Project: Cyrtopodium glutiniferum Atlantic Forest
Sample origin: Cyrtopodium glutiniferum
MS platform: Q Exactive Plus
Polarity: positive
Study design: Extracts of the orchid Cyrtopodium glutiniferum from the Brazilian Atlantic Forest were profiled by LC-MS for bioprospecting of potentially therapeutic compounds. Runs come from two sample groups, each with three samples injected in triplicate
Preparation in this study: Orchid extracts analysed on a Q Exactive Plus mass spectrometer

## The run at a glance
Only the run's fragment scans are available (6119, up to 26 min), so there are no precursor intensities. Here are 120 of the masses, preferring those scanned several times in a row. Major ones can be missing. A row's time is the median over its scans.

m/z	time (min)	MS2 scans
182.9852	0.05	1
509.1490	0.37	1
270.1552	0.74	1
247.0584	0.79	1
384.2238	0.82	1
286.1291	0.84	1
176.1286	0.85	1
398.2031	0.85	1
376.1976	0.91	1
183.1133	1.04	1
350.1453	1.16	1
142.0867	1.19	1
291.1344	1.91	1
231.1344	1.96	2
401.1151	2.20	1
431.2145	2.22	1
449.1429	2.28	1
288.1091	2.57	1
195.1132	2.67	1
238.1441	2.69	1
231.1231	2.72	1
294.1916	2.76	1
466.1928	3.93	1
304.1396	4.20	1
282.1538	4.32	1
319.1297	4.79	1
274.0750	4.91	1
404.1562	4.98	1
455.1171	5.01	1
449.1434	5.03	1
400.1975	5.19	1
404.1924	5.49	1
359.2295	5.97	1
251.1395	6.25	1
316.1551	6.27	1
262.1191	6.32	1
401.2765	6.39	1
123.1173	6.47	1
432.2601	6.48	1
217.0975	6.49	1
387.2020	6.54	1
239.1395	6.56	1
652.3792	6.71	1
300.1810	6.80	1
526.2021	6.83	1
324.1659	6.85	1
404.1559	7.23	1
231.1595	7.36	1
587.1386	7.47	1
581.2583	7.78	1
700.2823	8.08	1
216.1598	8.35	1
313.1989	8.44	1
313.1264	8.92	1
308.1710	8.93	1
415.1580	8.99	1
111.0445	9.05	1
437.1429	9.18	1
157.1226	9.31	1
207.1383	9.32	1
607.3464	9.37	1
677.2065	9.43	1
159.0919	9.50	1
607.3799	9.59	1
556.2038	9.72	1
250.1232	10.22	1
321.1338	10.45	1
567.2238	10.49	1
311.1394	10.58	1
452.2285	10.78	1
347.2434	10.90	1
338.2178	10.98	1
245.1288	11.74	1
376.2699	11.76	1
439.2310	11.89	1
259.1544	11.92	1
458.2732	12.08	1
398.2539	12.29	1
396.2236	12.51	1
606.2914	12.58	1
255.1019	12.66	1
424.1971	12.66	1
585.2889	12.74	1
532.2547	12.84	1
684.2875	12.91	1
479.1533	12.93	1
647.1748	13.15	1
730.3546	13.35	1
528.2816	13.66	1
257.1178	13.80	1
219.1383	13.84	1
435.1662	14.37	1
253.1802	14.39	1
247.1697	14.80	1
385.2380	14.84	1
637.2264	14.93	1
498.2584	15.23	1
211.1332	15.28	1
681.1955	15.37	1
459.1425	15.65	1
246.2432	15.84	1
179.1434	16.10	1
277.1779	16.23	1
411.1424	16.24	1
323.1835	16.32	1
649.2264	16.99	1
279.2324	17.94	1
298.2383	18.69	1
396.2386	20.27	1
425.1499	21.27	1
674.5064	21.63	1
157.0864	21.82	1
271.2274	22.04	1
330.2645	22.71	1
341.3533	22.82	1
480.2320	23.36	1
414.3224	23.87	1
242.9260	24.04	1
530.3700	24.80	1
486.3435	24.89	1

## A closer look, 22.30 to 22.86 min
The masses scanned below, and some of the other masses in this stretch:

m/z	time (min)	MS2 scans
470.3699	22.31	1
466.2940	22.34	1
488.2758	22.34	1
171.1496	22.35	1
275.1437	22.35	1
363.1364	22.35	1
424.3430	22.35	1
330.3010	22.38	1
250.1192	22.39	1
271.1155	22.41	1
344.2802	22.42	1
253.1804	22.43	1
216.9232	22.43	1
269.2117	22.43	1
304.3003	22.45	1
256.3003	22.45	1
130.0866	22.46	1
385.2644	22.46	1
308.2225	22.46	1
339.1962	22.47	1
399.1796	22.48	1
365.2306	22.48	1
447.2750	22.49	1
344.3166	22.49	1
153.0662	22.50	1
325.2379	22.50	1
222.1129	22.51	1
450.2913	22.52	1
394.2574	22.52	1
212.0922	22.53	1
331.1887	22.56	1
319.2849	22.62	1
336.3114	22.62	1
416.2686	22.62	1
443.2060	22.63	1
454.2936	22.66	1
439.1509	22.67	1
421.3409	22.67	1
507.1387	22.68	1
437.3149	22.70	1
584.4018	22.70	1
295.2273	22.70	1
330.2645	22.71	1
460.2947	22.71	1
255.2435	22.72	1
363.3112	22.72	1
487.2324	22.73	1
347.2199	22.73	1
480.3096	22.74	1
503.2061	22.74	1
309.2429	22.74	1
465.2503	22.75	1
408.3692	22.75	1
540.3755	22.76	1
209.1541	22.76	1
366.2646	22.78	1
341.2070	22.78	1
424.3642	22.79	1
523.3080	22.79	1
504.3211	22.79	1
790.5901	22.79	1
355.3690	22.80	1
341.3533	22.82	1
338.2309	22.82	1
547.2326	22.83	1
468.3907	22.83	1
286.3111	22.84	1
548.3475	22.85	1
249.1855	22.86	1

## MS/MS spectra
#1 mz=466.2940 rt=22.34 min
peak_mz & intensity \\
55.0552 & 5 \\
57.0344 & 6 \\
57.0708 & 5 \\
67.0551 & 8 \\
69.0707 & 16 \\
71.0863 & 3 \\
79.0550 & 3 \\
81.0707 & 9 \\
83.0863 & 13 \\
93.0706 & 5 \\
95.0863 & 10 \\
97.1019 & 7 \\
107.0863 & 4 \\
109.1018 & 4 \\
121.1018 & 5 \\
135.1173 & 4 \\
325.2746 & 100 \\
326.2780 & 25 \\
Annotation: Fragments are those of a lysophosphatidylethanolamine. Mass fits LPE 17:1, C22H44NO7P, as [M+H]+.
Peak formulas, by exact mass: m/z 325.2746 C20H37O3+; m/z 135.1173 C10H15+; m/z 121.1018 C9H13+; m/z 109.1018 C8H13+; m/z 97.1019 C7H13+; m/z 95.0863 C7H11+; m/z 93.0706 C7H9+; m/z 83.0863 C6H11+; m/z 81.0707 C6H9+; m/z 69.0707 C5H9+; m/z 67.0551 C5H7+; m/z 57.0708 C4H9+; m/z 57.0344 C3H5O+; m/z 55.0552 C4H7+

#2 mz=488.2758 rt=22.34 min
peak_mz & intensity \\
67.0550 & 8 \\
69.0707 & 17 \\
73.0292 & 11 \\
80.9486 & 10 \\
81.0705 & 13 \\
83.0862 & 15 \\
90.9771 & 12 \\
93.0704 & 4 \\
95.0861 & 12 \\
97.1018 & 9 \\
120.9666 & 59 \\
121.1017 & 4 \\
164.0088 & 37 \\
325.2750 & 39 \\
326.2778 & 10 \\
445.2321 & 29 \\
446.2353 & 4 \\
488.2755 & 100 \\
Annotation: Elutes with scan 1, and the two masses fit one molecule, C22H44NO7P, as [M+H]+ there and [M+Na]+ here. The ion is then C22H44NNaO7P+.
Peak formulas, by exact mass: m/z 488.2755 C22H44NNaO7P+ (precursor); m/z 325.2750 C20H37O3+; m/z 164.0088 C2H8NNaO4P+; m/z 121.1017 C9H13+; m/z 97.1018 C7H13+; m/z 95.0861 C7H11+; m/z 93.0704 C7H9+; m/z 83.0862 C6H11+; m/z 81.0705 C6H9+; m/z 73.0292 C3H5O2+; m/z 69.0707 C5H9+; m/z 67.0550 C5H7+

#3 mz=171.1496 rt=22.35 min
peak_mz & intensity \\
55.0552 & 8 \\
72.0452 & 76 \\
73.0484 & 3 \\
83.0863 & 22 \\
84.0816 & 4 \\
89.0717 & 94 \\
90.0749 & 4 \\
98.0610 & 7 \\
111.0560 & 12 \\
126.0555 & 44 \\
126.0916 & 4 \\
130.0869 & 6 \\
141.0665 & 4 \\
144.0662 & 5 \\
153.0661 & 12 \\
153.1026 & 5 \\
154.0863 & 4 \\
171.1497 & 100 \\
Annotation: Likely formula C9H18N2O ([M+H]+, ion C9H19N2O+). (p = 0.95).
Peak formulas, by exact mass: m/z 171.1497 C9H19N2O+ (precursor); m/z 98.0610 C5H8NO+ loss of C4H11N; m/z 89.0717 C3H9N2O+ loss of C6H10; m/z 83.0863 C6H11+ loss of C3H8N2O; m/z 72.0452 C3H6NO+ loss of C6H13N; m/z 55.0552 C4H7+
Structure candidates for C9H18N2O [M+H]+, most likely first: 3-Cyclohexyl-1,1-dimethylurea, CN(C)C(=O)NC1CCCCC1 (0.20); something else (0.80)

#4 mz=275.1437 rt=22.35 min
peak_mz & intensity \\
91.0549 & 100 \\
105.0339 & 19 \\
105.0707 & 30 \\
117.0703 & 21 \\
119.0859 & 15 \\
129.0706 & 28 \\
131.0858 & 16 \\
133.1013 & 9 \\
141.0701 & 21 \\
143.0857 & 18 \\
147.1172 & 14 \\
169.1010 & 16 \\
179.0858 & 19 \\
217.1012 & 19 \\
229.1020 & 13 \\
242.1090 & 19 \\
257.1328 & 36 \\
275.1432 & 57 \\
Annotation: Ion formula C20H19O+; adduct and structure open. (p = 1.00).
Peak formulas, by exact mass: m/z 275.1432 C20H19O+ (precursor); m/z 229.1020 C18H13+ loss of C2H6O; m/z 179.0858 C14H11+ loss of C6H8O; m/z 143.0857 C11H11+; m/z 141.0701 C11H9+; m/z 133.1013 C10H13+; m/z 131.0858 C10H11+; m/z 129.0706 C10H9+; m/z 119.0859 C9H11+; m/z 117.0703 C9H9+; m/z 105.0707 C8H9+; m/z 105.0339 C7H5O+; m/z 91.0549 C7H7+

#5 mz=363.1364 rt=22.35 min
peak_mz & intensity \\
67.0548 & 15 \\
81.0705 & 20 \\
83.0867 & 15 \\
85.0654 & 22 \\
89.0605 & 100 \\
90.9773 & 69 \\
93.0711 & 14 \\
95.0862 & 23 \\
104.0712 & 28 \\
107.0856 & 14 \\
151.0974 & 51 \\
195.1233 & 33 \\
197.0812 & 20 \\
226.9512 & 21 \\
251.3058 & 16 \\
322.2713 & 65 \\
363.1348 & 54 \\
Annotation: Small ions: 151.0974 C6H15O4+, 104.0712 C4H10NO2+, 95.0862 C7H11+, 89.0605 C4H9O2+, 85.0654 C5H9O+, 81.0705 C6H9+, 67.0548 C5H7+. Possible markers: 89.0605 (polyethylene glycol unit). Formula: undetermined. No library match.

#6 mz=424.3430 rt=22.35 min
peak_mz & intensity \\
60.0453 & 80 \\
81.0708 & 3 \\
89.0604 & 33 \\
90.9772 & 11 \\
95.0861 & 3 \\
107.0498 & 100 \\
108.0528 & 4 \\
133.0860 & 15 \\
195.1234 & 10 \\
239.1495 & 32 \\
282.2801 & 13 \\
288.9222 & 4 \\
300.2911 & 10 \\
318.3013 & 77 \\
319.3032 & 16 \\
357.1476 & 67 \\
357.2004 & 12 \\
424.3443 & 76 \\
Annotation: Ion formula C25H46NO4+; adduct and structure open. (p = 1.00).
Peak formulas, by exact mass: m/z 424.3443 C25H46NO4+ (precursor); m/z 318.3013 C18H40NO3+; m/z 300.2911 C18H38NO2+; m/z 282.2801 C18H36NO+; m/z 107.0498 C7H7O+; m/z 60.0453 C2H6NO+

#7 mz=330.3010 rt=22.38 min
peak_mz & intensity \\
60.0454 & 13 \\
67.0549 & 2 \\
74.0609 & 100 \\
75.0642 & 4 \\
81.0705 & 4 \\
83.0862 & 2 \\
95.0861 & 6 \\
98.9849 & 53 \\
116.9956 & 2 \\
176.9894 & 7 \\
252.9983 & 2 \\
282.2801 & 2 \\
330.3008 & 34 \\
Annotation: Ion formula C19H40NO3+; adduct and structure open. (p = 0.99).
Peak formulas, by exact mass: m/z 330.3008 C19H40NO3+ (precursor); m/z 95.0861 C7H11+; m/z 81.0705 C6H9+; m/z 74.0609 C3H8NO+; m/z 60.0454 C2H6NO+

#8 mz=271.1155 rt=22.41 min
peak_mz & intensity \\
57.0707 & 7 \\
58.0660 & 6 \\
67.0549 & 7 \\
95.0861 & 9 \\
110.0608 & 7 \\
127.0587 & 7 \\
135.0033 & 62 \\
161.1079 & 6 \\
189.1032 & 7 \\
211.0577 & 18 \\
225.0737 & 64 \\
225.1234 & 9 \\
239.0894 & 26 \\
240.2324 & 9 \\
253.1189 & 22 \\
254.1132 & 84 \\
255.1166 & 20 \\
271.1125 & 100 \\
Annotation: Neutral losses: CH4O to 239.0894, C2H6O to 225.0737. Small ions: 161.1079 C10H13N2+, 110.0608 C6H8NO+, 95.0861 C7H11+, 67.0549 C5H7+. Formula: undetermined. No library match.

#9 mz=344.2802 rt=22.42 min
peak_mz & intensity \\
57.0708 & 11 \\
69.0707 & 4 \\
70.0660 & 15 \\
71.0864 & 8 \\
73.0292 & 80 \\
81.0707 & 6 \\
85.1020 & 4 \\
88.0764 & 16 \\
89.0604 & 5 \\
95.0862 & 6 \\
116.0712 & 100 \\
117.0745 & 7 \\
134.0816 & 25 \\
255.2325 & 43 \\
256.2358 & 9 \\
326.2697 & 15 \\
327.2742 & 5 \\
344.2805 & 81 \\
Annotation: Ion formula C19H38NO4+; adduct and structure open. (p = 1.00).
Peak formulas, by exact mass: m/z 344.2805 C19H38NO4+ (precursor); m/z 255.2325 C16H31O2+ loss of C3H7NO2; m/z 134.0816 C5H12NO3+; m/z 116.0712 C5H10NO2+; m/z 95.0862 C7H11+; m/z 88.0764 C4H10NO+; m/z 85.1020 C6H13+; m/z 81.0707 C6H9+; m/z 73.0292 C3H5O2+; m/z 71.0864 C5H11+; m/z 70.0660 C4H8N+; m/z 69.0707 C5H9+; m/z 57.0708 C4H9+

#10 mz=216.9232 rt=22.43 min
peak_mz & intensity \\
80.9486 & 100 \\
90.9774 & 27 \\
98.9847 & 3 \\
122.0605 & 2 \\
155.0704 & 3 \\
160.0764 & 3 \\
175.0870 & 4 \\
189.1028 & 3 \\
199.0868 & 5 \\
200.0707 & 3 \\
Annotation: Probably not a sample metabolite as such: salt cluster ion, C2H2O4ClNa4+. (p = 0.97)

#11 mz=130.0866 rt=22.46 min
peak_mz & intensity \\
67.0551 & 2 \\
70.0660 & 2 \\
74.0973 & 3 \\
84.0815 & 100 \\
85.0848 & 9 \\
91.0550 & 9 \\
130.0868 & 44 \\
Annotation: Likely formula C6H11NO2 ([M+H]+, ion C6H12NO2+). (p = 0.90).
Peak formulas, by exact mass: m/z 130.0868 C6H12NO2+ (precursor); m/z 84.0815 C5H10N+ loss of CH2O2

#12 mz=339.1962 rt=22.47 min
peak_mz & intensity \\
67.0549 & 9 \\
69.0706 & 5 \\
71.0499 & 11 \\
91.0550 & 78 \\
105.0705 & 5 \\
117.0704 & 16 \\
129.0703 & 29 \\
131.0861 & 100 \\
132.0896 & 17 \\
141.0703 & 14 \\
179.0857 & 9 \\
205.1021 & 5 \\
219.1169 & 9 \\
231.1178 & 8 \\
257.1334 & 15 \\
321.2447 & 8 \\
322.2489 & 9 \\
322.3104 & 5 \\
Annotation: Likely formula C22H26O3 ([M+H]+, ion C22H27O3+). (p = 0.73).
Peak formulas, by exact mass: m/z 257.1334 C20H17+; m/z 205.1021 C16H13+; m/z 179.0857 C14H11+; m/z 141.0703 C11H9+; m/z 131.0861 C10H11+; m/z 129.0703 C10H9+; m/z 117.0704 C9H9+; m/z 105.0705 C8H9+; m/z 91.0550 C7H7+; m/z 71.0499 C4H7O+; m/z 69.0706 C5H9+; m/z 67.0549 C5H7+

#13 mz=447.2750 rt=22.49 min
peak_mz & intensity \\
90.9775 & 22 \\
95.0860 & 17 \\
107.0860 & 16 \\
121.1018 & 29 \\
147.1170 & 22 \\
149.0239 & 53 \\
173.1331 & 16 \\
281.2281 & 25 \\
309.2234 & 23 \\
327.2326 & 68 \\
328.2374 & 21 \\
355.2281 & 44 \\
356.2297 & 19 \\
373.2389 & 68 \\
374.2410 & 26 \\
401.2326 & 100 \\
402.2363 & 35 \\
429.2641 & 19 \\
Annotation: Likely formula C26H38O6 ([M+H]+, ion C26H39O6+). (p = 0.81).
Peak formulas, by exact mass: m/z 373.2389 C23H33O4+ loss of C3H6O2; m/z 355.2281 C23H31O3+ loss of C3H8O3; m/z 309.2234 C22H29O+; m/z 281.2281 C21H29+; m/z 173.1331 C13H17+; m/z 149.0239 C8H5O3+; m/z 147.1170 C11H15+; m/z 121.1018 C9H13+; m/z 107.0860 C8H11+; m/z 95.0860 C7H11+
Structure candidates for C26H38O6 [M+H]+, most likely first: CCOC(=O)C1C2CC3C4(C)CCCC(C)(C(=O)O)C4CCC3(C=C2C(C)C)C1C(=O)O (0.10); something else (0.90)

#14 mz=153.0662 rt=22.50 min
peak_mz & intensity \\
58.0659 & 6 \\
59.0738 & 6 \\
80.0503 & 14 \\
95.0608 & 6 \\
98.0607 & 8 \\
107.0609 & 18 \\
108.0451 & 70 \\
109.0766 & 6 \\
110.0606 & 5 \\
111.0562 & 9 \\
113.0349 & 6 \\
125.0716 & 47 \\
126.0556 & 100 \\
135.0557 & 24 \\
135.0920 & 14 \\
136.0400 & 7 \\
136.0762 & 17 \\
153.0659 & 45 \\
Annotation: Ion formula C7H9N2O2+; adduct and structure open. (p = 0.99).
Peak formulas, by exact mass: m/z 153.0659 C7H9N2O2+ (precursor); m/z 136.0400 C7H6NO2+ loss of NH3; m/z 135.0557 C7H7N2O+ loss of H2O; m/z 126.0556 C6H8NO2+ loss of HCN; m/z 125.0716 C6H9N2O+ loss of CO; m/z 113.0349 C4H5N2O2+ loss of C3H4; m/z 111.0562 C5H7N2O+ loss of C2H2O; m/z 110.0606 C6H8NO+ loss of HNCO; m/z 109.0766 C6H9N2+ loss of CO2; m/z 108.0451 C6H6NO+ loss of CH3NO; m/z 107.0609 C6H7N2+ loss of CH2O2; m/z 98.0607 C5H8NO+ loss of C2HNO; m/z 95.0608 C5H7N2+ loss of C2H2O2; m/z 80.0503 C5H6N+ loss of C2H3NO2

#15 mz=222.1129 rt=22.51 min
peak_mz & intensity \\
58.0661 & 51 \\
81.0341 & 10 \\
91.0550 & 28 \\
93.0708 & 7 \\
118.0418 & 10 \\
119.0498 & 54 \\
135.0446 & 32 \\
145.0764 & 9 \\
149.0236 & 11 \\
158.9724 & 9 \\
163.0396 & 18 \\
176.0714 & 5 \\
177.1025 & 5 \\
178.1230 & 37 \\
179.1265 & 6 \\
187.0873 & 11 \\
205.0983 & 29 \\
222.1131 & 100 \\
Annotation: Ion formula C12H16NO3+; adduct and structure open. (p = 1.00).
Peak formulas, by exact mass: m/z 222.1131 C12H16NO3+ (precursor); m/z 178.1230 C11H16NO+ loss of CO2; m/z 176.0714 C10H10NO2+ loss of C2H6O; m/z 163.0396 C9H7O3+ loss of C3H9N; m/z 149.0236 C8H5O3+ loss of C4H11N; m/z 135.0446 C8H7O2+ loss of C4H9NO; m/z 119.0498 C8H7O+; m/z 118.0418 C8H6O+•; m/z 93.0708 C7H9+; m/z 91.0550 C7H7+; m/z 81.0341 C5H5O+; m/z 58.0661 C3H8N+

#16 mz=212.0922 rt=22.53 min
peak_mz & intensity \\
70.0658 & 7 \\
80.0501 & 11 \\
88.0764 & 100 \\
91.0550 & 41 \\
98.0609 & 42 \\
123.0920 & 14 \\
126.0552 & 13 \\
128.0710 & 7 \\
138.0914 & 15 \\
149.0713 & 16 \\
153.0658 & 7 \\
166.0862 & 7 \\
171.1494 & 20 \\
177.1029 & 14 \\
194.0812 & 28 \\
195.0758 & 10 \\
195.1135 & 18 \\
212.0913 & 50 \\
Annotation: Neutral losses: H2O to 194.0812, C2H2O3 to 138.0914, C5H8O4 to 80.0501. Formula candidates: C10H14NO4+, score 0.91. Top candidate: [M+H]+ of C10H13NO4. Assuming C10H14NO4+: peaks explained: 166.0862 C9H12NO2+, 138.0914 C8H12NO+, 128.0710 C6H10NO2+, 126.0552 C6H8NO2+, 98.0609 C5H8NO+, 91.0550 C7H7+, 88.0764 C4H10NO+, 80.0501 C5H6N+, 70.0658 C4H8N+. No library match.

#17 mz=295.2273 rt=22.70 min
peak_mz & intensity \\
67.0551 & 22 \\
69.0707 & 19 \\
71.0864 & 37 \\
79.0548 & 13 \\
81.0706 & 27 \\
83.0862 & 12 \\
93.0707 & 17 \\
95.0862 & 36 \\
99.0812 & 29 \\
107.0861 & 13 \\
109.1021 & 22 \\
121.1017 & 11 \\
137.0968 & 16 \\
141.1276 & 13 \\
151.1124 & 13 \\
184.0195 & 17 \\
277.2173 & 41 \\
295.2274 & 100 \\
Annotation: Likely formula C18H30O3 ([M+H]+, ion C18H31O3+). (p = 0.94).
Peak formulas, by exact mass: m/z 295.2274 C18H31O3+ (precursor); m/z 277.2173 C18H29O2+ loss of H2O; m/z 151.1124 C10H15O+; m/z 141.1276 C9H17O+; m/z 137.0968 C9H13O+; m/z 121.1017 C9H13+; m/z 109.1021 C8H13+; m/z 107.0861 C8H11+; m/z 99.0812 C6H11O+; m/z 95.0862 C7H11+; m/z 93.0707 C7H9+; m/z 83.0862 C6H11+; m/z 81.0706 C6H9+; m/z 79.0548 C6H7+; m/z 71.0864 C5H11+; m/z 69.0707 C5H9+; m/z 67.0551 C5H7+

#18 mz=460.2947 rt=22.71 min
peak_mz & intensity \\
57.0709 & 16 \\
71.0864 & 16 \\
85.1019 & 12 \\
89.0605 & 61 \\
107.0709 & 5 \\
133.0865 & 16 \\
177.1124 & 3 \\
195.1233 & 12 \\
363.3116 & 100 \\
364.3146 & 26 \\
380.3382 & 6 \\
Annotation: [M+NH4]+ of C20H42O8S; a weak lead is CCCCCCCCCCCCOCCOCCOCCOCCOS(=O)(=O)O or something close to it. (p = 0.67). Likely class: Organic sulfuric acids and derivatives.
Peak formulas, by exact mass: m/z 363.3116 C20H43O5+ loss of H3NO3S; m/z 195.1233 C8H19O5+; m/z 133.0865 C6H13O3+; m/z 107.0709 C4H11O3+; m/z 89.0605 C4H9O2+; m/z 85.1019 C6H13+; m/z 71.0864 C5H11+; m/z 57.0709 C4H9+

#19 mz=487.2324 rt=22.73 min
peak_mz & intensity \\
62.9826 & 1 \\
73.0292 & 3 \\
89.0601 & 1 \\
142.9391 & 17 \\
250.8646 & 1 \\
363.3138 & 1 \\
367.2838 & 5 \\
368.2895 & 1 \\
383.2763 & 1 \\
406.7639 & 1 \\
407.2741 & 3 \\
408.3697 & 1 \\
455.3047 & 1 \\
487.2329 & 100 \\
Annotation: Elutes with scan 18, and the two masses fit one molecule, C20H42O8S, as [M+NH4]+ there and [M+2Na-H]+ here. From this scan alone: Small ions: 89.0601 C4H9O2+, 73.0292 C3H5O2+. Formula: undetermined. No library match.

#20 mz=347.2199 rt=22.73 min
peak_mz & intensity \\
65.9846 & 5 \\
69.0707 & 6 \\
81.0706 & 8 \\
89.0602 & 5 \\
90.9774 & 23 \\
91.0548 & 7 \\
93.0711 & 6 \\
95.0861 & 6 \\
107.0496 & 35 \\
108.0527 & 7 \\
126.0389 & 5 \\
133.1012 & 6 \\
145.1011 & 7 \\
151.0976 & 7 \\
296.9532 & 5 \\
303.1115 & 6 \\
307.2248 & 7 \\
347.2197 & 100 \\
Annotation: Best ion formula, uncertain: C19H32NaO4+. This ion alone may not settle the call. (p = 0.82).
Peak formulas, by exact mass: m/z 347.2197 C19H32NaO4+ (precursor); m/z 151.0976 C6H15O4+; m/z 145.1011 C11H13+; m/z 133.1012 C10H13+; m/z 107.0496 C7H7O+; m/z 95.0861 C7H11+; m/z 93.0711 C7H9+; m/z 91.0548 C7H7+; m/z 81.0706 C6H9+; m/z 69.0707 C5H9+

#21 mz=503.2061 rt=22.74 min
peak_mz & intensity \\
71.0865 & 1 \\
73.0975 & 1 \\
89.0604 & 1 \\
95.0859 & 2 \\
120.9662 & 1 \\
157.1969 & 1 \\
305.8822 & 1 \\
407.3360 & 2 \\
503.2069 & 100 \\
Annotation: Best ion formula, uncertain: C20H41KNaO8S+. This ion alone may not settle the call. (p = 0.75).
Peak formulas, by exact mass: m/z 503.2069 C20H41KNaO8S+ (precursor); m/z 157.1969 C11H25+; m/z 95.0859 C7H11+; m/z 89.0604 C4H9O2+; m/z 71.0865 C5H11+

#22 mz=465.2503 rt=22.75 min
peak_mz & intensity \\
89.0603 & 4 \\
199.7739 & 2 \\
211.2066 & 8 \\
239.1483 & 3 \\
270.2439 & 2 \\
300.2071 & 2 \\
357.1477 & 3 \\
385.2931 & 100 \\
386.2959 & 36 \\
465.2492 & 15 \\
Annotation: Elutes with scan 18, and the two masses fit one molecule, C20H42O8S, as [M+NH4]+ there and [M+Na]+ here. So this ion is probably C20H42NaO8S+.

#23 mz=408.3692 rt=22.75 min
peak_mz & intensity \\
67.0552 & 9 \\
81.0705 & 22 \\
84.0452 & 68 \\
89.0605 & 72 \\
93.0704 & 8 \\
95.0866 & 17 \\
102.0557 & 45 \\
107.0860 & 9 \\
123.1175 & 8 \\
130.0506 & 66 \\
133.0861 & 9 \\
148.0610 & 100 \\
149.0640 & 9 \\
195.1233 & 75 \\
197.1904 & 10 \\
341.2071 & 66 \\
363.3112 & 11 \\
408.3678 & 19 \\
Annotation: Best ion formula, uncertain: C22H50NO5+. This ion alone may not settle the call. (p = 0.85).
Peak formulas, by exact mass: m/z 408.3678 C22H50NO5+ (precursor); m/z 197.1904 C13H25O+; m/z 195.1233 C8H19O5+; m/z 123.1175 C9H15+; m/z 107.0860 C8H11+; m/z 102.0557 C4H8NO2+; m/z 95.0866 C7H11+; m/z 93.0704 C7H9+; m/z 84.0452 C4H6NO+; m/z 81.0705 C6H9+; m/z 67.0552 C5H7+

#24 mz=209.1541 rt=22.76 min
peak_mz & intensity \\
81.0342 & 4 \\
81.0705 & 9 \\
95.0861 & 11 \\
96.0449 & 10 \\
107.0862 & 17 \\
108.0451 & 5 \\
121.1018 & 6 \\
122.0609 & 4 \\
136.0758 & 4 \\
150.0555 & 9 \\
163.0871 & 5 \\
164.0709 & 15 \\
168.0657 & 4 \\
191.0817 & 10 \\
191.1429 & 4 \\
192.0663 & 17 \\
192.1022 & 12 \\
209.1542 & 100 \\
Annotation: Small ions: 121.1018 C9H13+, 107.0862 C8H11+, 95.0861 C7H11+, 81.0705 C6H9+, 81.0342 C5H5O+. Formula: undetermined. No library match.

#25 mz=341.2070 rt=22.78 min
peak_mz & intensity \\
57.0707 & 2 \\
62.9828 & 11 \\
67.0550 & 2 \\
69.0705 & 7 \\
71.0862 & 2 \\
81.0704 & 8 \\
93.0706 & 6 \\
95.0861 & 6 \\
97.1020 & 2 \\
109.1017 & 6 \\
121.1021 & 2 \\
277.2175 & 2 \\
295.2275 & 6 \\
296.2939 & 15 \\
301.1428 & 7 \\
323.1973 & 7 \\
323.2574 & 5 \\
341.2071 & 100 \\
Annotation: Neutral losses: H2O to 323.1973. Small ions: 121.1021 C9H13+, 109.1017 C8H13+, 97.1020 C7H13+, 95.0861 C7H11+, 93.0706 C7H9+, 81.0704 C6H9+, 71.0862 C5H11+, 69.0705 C5H9+, 67.0550 C5H7+. Formula: undetermined. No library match.

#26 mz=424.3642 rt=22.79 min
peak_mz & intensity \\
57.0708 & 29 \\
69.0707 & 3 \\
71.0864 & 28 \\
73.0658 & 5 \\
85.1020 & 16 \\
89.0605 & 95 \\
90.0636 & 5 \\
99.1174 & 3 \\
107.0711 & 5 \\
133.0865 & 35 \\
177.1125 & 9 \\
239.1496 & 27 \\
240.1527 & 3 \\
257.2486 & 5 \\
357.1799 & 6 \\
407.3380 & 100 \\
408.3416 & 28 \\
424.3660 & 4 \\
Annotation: [M+NH4]+ of C22H46O6; probably Laureth-5, CCCCCCCCCCCCOCCOCCOCCOCCOCCO or a near isomer. (p = 0.74).
Peak formulas, by exact mass: m/z 424.3660 C22H50NO6+ (precursor); m/z 407.3380 C22H47O6+ loss of NH3; m/z 239.1496 C10H23O6+; m/z 107.0711 C4H11O3+; m/z 85.1020 C6H13+; m/z 73.0658 C4H9O+; m/z 71.0864 C5H11+; m/z 57.0708 C4H9+

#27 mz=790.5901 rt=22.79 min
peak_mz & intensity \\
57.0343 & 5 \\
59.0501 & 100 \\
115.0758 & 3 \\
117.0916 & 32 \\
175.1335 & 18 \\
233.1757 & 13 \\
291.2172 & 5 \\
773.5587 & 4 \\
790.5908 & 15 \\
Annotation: [M+NH4]+ of C39H80O14, probably CC(O)COC(C)COC(C)COC(C)COC(C)COC(C)COC(C)COC(C)COC(C)COC(C)COC(C)COC(C)COC(C)CO. (p = 0.77).
Peak formulas, by exact mass: m/z 790.5908 C39H84NO14+ (precursor); m/z 233.1757 C12H25O4+; m/z 175.1335 C9H19O3+; m/z 117.0916 C6H13O2+; m/z 59.0501 C3H7O+; m/z 57.0343 C3H5O+
Structure candidates for C39H80O14 [M+NH4]+, most likely first: CC(O)COC(C)COC(C)COC(C)COC(C)COC(C)COC(C)COC(C)COC(C)COC(C)COC(C)COC(C)COC(C)CO (0.77); something else (0.23)

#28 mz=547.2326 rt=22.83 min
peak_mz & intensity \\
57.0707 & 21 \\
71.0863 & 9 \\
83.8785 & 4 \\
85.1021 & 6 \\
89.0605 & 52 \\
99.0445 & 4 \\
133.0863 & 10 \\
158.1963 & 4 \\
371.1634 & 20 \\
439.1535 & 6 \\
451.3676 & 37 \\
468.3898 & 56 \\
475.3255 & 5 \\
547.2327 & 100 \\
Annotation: Small ions: 133.0863 C6H13O3+, 99.0445 C5H7O2+, 89.0605 C4H9O2+, 85.1021 C6H13+, 71.0863 C5H11+, 57.0707 C4H9+. Possible markers: 133.0863 (polyethylene glycol unit), 89.0605 (polyethylene glycol unit). Formula: undetermined. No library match.

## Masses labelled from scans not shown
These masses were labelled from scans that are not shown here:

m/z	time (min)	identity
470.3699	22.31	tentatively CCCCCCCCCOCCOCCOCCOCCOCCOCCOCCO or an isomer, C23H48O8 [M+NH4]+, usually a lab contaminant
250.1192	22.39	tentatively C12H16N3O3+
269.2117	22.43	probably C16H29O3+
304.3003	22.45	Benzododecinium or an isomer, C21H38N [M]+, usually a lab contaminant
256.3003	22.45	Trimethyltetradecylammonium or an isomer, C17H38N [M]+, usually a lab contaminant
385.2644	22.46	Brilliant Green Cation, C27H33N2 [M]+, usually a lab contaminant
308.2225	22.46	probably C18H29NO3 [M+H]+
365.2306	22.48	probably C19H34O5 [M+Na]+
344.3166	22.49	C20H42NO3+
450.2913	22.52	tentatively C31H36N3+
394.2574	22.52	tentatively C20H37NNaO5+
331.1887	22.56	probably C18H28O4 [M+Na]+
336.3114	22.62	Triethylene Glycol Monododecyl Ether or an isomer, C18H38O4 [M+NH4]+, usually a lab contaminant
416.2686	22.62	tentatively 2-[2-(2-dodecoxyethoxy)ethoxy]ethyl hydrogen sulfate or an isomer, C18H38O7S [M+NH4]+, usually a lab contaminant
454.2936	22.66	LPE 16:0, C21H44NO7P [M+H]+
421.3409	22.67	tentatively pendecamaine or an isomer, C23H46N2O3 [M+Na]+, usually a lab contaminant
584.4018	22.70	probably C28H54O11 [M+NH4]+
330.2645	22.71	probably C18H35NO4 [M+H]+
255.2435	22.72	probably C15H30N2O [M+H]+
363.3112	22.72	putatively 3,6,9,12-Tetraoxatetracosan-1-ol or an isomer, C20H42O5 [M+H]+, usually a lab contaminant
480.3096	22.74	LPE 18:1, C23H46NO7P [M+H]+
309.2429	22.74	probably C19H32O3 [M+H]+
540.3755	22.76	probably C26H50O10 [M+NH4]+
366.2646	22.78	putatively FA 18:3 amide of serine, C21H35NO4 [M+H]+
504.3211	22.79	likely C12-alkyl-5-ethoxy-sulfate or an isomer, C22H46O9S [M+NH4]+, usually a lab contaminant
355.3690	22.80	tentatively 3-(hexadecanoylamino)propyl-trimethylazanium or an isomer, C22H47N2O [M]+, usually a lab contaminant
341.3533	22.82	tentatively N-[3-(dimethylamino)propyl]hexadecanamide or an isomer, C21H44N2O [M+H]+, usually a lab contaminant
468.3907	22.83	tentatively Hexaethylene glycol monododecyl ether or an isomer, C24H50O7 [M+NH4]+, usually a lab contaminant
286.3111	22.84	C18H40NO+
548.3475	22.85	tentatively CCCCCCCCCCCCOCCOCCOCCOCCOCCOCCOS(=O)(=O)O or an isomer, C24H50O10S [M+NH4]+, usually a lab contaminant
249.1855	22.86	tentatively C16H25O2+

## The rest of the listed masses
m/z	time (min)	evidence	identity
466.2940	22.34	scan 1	LPE 17:1, C22H44NO7P [M+H]+
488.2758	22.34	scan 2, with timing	probably [M+Na]+ of the molecule that gives 466.2940 (LPE 17:1)
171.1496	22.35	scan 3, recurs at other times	probably C9H18N2O [M+H]+ (perhaps background, or a peak's tail)
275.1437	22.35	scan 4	C20H19O+
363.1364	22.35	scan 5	unknown
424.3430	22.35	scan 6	C25H46NO4+
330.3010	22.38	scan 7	C19H40NO3+
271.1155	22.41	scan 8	unknown
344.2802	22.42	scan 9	C19H38NO4+
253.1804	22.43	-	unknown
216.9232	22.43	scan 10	probably a salt cluster ion
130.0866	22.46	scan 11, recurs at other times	probably C6H11NO2 [M+H]+ (perhaps background, or a peak's tail)
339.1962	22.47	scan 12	probably C22H26O3 [M+H]+
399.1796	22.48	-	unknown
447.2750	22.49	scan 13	probably C26H38O6 [M+H]+
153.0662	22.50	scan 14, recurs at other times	C7H9N2O2+ (perhaps background, or a peak's tail)
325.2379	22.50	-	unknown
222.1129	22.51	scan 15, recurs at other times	C12H16NO3+ (perhaps background, or a peak's tail)
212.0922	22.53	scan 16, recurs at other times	unknown (perhaps background, or a peak's tail)
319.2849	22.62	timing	probably [M+H]+ of the molecule that gives 336.3114 (Triethylene Glycol Monododecyl Ether or an isomer), usually a lab contaminant
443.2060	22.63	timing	probably [M+2Na-H]+ of the molecule that gives 416.2686 (C18H38O7S), usually a lab contaminant
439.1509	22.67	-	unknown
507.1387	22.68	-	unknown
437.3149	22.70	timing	probably [M+K]+ of the molecule that gives 421.3409 (tentatively pendecamaine or an isomer), usually a lab contaminant
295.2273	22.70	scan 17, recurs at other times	probably C18H30O3 [M+H]+ (perhaps background, or a peak's tail)
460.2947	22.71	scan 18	tentatively CCCCCCCCCCCCOCCOCCOCCOCCOS(=O)(=O)O or an isomer, C20H42O8S [M+NH4]+, usually a lab contaminant
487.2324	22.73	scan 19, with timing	probably [M+2Na-H]+ of the molecule that gives 460.2947 (tentatively CCCCCCCCCCCCOCCOCCOCCOCCOS(=O)(=O)O or an isomer), usually a lab contaminant
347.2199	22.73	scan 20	tentatively C19H32NaO4+
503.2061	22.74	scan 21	tentatively C20H41KNaO8S+
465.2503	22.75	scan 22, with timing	probably [M+Na]+ of the molecule that gives 460.2947 (tentatively CCCCCCCCCCCCOCCOCCOCCOCCOS(=O)(=O)O or an isomer), usually a lab contaminant
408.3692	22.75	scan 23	tentatively C22H50NO5+
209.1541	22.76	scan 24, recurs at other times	unknown (perhaps background, or a peak's tail)
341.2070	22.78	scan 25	unknown
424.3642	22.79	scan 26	likely Laureth-5 or an isomer, C22H46O6 [M+NH4]+, usually a lab contaminant
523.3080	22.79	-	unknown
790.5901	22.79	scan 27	likely CC(O)COC(C)COC(C)COC(C)COC(C)COC(C)COC(C)COC(C)COC(C)COC(C)COC(C)COC(C)COC(C)CO, C39H80O14 [M+NH4]+, usually a lab contaminant
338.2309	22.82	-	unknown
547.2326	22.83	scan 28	unknown

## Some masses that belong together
- At 22.34 min, 2 masses probably come from one molecule, LPE 17:1 (C22H44NO7P): 466.2940 [M+H]+ and 488.2758 [M+Na]+.
- At 22.62 min, 2 masses probably come from one molecule, Triethylene Glycol Monododecyl Ether or an isomer (C18H38O4), usually a lab contaminant: 336.3114 [M+NH4]+ and 319.2849 [M+H]+.
- At 22.62 min, 2 masses probably come from one molecule, tentatively 2-[2-(2-dodecoxyethoxy)ethoxy]ethyl hydrogen sulfate or an isomer (C18H38O7S), usually a lab contaminant: 416.2686 [M+NH4]+ and 443.2060 [M+2Na-H]+.
- At 22.67 min, 2 masses probably come from one molecule, tentatively pendecamaine or an isomer (C23H46N2O3), usually a lab contaminant: 421.3409 [M+Na]+ and 437.3149 [M+K]+.
- At 22.71 min, 3 masses probably come from one molecule, tentatively CCCCCCCCCCCCOCCOCCOCCOCCOS(=O)(=O)O or an isomer (C20H42O8S), usually a lab contaminant: 460.2947 [M+NH4]+, 465.2503 [M+Na]+ and 487.2324 [M+2Na-H]+.